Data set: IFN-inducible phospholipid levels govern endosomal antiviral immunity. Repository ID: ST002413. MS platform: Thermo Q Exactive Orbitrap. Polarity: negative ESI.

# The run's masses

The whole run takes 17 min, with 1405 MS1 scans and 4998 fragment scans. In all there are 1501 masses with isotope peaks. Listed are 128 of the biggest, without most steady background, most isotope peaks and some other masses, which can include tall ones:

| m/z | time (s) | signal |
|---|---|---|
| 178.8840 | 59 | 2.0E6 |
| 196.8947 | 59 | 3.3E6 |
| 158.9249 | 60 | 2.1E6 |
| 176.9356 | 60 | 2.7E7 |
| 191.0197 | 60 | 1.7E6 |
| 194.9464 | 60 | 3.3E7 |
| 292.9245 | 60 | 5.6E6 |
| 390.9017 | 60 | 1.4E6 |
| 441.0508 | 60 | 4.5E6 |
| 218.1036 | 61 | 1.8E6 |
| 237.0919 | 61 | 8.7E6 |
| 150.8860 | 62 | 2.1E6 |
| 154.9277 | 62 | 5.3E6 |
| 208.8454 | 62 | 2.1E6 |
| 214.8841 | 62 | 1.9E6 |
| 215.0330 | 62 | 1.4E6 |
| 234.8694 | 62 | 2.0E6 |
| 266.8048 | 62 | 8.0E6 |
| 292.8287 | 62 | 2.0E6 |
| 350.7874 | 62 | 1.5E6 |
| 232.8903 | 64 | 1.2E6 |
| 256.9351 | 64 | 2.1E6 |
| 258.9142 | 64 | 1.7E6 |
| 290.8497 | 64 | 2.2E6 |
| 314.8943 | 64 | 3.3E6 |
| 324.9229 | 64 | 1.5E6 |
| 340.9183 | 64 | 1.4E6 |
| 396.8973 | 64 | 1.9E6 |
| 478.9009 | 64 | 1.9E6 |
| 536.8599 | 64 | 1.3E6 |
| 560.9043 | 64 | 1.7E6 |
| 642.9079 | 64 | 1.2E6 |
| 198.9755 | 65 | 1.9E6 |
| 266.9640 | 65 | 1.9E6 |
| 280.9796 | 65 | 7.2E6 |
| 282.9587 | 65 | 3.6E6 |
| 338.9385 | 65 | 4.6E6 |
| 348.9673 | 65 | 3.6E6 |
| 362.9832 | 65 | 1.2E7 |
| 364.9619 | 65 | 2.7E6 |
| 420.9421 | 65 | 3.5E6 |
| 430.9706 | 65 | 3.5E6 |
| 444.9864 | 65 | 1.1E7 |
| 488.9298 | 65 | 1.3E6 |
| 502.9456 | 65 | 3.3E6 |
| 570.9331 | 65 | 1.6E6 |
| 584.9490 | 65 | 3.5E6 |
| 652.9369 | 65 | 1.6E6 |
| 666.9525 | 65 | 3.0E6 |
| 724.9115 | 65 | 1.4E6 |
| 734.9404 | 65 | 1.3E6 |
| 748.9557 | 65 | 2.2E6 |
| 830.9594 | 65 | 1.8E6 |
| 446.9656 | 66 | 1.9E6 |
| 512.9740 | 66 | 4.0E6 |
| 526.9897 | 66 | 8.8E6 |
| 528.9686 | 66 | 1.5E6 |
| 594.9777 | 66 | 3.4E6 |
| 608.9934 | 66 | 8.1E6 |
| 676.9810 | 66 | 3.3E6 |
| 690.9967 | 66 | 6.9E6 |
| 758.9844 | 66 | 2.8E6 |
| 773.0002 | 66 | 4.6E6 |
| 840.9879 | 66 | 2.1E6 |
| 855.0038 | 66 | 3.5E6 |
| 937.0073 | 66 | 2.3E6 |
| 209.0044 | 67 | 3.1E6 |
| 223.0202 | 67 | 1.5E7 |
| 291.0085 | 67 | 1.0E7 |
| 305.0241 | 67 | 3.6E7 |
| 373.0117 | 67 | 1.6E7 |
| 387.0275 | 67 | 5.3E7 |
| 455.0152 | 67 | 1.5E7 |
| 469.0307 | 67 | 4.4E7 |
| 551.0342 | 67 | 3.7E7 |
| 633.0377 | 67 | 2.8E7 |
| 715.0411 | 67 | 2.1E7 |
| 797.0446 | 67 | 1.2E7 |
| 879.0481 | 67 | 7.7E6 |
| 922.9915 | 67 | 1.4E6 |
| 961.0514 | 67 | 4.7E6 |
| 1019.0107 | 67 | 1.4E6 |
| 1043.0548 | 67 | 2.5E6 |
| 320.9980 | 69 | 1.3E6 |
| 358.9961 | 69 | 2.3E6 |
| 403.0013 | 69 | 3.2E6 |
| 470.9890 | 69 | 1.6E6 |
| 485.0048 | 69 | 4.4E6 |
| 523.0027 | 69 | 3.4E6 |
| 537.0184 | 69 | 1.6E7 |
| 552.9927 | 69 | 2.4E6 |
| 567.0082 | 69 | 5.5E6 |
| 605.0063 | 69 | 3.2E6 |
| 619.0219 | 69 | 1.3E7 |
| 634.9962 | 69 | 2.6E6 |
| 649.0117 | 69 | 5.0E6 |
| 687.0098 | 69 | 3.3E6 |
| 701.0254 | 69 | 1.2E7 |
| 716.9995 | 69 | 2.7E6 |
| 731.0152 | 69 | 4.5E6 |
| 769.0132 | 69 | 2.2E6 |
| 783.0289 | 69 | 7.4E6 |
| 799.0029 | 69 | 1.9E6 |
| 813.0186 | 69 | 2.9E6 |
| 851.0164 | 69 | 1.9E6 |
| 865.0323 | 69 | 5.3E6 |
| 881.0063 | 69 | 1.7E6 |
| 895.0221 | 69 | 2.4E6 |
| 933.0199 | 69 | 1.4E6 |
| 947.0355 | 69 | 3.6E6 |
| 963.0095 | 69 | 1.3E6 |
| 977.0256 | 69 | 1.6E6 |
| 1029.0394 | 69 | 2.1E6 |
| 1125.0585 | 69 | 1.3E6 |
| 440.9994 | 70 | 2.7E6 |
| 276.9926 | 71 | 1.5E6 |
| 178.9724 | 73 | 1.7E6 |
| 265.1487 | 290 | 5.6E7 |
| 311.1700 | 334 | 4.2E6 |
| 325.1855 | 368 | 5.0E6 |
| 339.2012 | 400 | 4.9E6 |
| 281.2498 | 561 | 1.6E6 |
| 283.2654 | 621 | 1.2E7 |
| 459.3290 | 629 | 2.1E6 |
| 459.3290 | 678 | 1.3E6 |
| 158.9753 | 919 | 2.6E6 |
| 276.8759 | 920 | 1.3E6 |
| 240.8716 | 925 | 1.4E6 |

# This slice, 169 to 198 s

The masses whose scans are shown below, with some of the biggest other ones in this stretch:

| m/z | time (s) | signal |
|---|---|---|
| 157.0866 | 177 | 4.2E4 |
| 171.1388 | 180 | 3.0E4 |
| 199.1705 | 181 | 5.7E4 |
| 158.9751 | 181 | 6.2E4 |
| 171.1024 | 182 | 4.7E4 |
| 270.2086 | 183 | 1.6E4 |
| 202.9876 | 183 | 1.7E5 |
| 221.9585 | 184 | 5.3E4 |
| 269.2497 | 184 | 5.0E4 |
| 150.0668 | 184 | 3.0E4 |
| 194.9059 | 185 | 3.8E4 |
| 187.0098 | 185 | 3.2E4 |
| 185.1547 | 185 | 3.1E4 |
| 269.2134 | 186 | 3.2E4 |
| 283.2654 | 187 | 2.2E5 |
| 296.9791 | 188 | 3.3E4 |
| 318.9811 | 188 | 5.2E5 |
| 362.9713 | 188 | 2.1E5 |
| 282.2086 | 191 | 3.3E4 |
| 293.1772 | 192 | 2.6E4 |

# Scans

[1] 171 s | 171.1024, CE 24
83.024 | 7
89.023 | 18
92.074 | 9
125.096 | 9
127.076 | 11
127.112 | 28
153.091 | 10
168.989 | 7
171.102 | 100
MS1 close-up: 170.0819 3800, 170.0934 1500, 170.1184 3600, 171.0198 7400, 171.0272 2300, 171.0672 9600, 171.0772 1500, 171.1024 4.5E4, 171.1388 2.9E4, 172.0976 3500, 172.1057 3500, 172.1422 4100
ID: Composition C9H15O3-; not identified further. The spectrum may be mixed.

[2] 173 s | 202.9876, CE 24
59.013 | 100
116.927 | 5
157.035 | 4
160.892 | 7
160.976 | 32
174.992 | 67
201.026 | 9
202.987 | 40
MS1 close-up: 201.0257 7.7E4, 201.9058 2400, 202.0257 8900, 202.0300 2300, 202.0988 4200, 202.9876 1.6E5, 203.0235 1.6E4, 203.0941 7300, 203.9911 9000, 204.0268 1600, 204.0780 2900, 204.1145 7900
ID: Losses from the precursor: CO to 174.992, C2H2O to 160.976. No confident formula. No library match.

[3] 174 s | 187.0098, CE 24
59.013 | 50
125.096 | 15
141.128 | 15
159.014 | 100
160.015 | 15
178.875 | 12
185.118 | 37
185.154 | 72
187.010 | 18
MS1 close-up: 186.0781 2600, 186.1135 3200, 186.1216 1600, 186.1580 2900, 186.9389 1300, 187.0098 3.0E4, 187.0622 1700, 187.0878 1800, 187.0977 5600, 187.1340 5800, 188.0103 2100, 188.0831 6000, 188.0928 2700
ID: Losses from the precursor: CO to 159.014. No confident formula. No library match.

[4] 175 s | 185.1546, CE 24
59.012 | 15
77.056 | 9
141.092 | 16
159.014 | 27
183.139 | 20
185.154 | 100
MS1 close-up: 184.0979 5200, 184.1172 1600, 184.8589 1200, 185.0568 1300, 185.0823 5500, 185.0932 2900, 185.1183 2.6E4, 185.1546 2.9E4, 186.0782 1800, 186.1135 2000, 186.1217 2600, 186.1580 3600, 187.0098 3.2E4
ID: Ion formula probably C11H21O2-. A better scan would help confirm this. The spectrum may be mixed.

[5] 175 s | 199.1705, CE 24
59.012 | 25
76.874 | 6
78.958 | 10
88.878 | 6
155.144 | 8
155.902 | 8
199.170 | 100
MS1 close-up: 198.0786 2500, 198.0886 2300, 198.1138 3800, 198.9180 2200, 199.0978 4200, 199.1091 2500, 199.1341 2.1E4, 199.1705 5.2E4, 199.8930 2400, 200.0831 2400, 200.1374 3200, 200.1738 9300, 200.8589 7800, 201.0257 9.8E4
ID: Ion formula probably C12H23O2-.
Fragment ions: 199.170 C12H23O2- precursor; 155.144 C10H19O- loss of C2H4O; 59.012 C2H3O2- loss of C10H20

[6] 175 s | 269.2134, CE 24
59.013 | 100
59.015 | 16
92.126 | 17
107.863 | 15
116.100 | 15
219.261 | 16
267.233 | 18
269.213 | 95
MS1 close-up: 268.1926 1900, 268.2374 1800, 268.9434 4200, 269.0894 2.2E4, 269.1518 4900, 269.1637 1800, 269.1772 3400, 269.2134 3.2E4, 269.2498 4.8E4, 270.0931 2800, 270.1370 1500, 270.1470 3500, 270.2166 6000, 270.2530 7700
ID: Candidate ion formulas, none certain: C16H29O3-, score 0.52. If right, neutral C16H30O3, [M-H]-. If C16H29O3-: fragments: 59.015 C2H3O2-, 59.013 C2H3O2-. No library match. The spectrum may be mixed.

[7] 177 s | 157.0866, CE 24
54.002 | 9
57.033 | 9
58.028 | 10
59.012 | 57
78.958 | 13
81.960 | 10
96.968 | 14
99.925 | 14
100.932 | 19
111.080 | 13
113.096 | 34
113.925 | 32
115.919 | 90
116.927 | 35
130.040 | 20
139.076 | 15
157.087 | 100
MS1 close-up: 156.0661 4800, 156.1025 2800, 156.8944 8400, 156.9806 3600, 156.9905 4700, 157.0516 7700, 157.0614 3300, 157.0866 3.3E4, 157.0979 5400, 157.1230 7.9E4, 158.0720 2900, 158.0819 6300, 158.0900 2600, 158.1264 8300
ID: Losses from the precursor: CO2 to 113.096. No confident formula. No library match. The spectrum may be mixed.

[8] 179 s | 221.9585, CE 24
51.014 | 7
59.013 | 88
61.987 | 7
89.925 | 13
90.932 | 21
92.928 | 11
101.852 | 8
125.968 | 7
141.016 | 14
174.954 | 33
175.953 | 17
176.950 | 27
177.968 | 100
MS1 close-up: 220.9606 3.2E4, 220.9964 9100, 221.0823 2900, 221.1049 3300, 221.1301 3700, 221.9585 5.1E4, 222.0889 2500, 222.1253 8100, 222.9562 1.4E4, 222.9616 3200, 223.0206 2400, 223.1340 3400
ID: Likely inorganic or metal-containing ion.

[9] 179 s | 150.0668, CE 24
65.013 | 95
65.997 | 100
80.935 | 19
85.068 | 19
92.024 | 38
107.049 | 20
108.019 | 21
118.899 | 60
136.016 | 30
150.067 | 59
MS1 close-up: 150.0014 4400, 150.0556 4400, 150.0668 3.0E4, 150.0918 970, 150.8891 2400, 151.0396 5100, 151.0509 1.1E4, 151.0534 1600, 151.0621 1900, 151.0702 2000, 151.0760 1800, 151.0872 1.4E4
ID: Losses from the precursor: C3H6 to 108.019. No confident formula. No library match.

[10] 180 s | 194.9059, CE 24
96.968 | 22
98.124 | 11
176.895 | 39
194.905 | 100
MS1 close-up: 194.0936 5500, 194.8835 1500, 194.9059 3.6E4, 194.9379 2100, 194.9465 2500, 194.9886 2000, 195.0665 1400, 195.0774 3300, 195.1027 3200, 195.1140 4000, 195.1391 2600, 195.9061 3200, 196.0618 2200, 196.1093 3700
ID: Likely inorganic or metal-containing ion. A better scan would help confirm this.

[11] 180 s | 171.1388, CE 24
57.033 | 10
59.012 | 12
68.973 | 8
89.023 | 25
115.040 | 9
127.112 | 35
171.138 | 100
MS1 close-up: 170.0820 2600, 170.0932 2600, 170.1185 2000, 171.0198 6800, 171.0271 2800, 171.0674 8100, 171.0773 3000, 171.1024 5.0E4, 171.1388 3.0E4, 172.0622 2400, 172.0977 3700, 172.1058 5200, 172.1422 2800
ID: Composition C10H19O2-; not identified further. A better scan would help confirm this. The spectrum may be mixed.

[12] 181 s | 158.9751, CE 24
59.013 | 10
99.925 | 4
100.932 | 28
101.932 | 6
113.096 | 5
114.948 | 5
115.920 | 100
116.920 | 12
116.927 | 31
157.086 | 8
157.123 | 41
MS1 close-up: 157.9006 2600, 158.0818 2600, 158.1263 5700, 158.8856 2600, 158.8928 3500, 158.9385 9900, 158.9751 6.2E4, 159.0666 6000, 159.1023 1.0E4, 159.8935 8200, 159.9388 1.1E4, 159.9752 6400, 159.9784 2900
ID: Likely inorganic or metal-containing ion.

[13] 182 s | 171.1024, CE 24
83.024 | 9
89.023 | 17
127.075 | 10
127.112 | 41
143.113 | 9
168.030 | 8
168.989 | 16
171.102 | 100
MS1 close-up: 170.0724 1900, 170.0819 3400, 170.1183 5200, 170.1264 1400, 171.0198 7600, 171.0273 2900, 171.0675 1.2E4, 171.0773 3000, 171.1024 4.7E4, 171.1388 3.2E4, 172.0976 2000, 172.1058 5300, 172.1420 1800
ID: Ion formula probably C9H15O3-. A better scan would help confirm this. The spectrum may be mixed.

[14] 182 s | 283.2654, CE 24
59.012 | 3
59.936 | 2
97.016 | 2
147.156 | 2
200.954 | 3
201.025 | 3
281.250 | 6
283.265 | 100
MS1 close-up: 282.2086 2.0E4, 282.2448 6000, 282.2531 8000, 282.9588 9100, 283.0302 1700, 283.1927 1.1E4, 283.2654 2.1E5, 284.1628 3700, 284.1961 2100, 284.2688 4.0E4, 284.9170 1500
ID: Likely formula C18H36O2 ([M-H]-, ion C18H35O2-).

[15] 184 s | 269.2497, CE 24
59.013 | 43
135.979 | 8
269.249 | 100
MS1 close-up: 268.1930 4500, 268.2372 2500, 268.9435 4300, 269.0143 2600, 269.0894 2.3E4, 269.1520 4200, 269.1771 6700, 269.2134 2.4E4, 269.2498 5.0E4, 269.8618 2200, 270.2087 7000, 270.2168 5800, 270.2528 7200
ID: Composition C17H33O2-; not identified further. A better scan would help confirm this. The spectrum may be mixed.
Fragment ions: 269.249 C17H33O2- precursor; 59.013 C2H3O2-

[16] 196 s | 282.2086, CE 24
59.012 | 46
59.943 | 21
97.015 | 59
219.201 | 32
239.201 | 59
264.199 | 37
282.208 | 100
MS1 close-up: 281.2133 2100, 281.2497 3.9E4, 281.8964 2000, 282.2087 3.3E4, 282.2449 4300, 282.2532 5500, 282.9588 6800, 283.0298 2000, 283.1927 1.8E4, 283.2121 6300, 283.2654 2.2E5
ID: Composition C16H28NO3-; not identified further.
Fragment ions: 282.208 C16H28NO3- precursor; 264.199 C16H26NO2- loss of H2O; 239.201 C15H27O2- loss of HNCO; 59.012 C2H3O2-

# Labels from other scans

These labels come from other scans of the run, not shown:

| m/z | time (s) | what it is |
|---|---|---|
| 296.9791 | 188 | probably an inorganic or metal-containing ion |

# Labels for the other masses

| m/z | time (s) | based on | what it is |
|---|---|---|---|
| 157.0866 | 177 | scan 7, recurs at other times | unknown (perhaps background, or a peak's tail) |
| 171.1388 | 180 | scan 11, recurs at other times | probably C10H19O2- (the spectrum may be mixed) (perhaps background, or a peak's tail) |
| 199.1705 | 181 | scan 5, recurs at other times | tentatively C12H23O2- (perhaps background, or a peak's tail) |
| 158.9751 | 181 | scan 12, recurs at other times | probably an inorganic or metal-containing ion (perhaps background, or a peak's tail) |
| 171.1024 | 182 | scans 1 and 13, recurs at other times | probably C9H15O3- (the spectrum may be mixed) (perhaps background, or a peak's tail) |
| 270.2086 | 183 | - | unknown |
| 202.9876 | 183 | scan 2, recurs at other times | unknown (perhaps background, or a peak's tail) |
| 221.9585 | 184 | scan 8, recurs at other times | probably an inorganic or metal-containing ion (perhaps background, or a peak's tail) |
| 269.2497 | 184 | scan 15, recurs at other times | probably C17H33O2- (the spectrum may be mixed) (perhaps background, or a peak's tail) |
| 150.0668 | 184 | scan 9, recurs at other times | unknown (perhaps background, or a peak's tail) |
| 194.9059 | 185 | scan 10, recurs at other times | probably an inorganic or metal-containing ion (perhaps background, or a peak's tail) |
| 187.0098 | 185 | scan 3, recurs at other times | unknown (perhaps background, or a peak's tail) |
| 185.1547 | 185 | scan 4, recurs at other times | tentatively C11H21O2- (the spectrum may be mixed) (perhaps background, or a peak's tail) |
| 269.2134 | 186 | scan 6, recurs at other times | unknown (perhaps background, or a peak's tail) |
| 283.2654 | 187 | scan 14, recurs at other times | probably C18H36O2 [M-H]- (perhaps background, or a peak's tail) |
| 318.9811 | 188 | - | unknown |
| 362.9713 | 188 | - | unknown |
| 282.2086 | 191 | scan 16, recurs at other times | C16H28NO3- (perhaps background, or a peak's tail) |
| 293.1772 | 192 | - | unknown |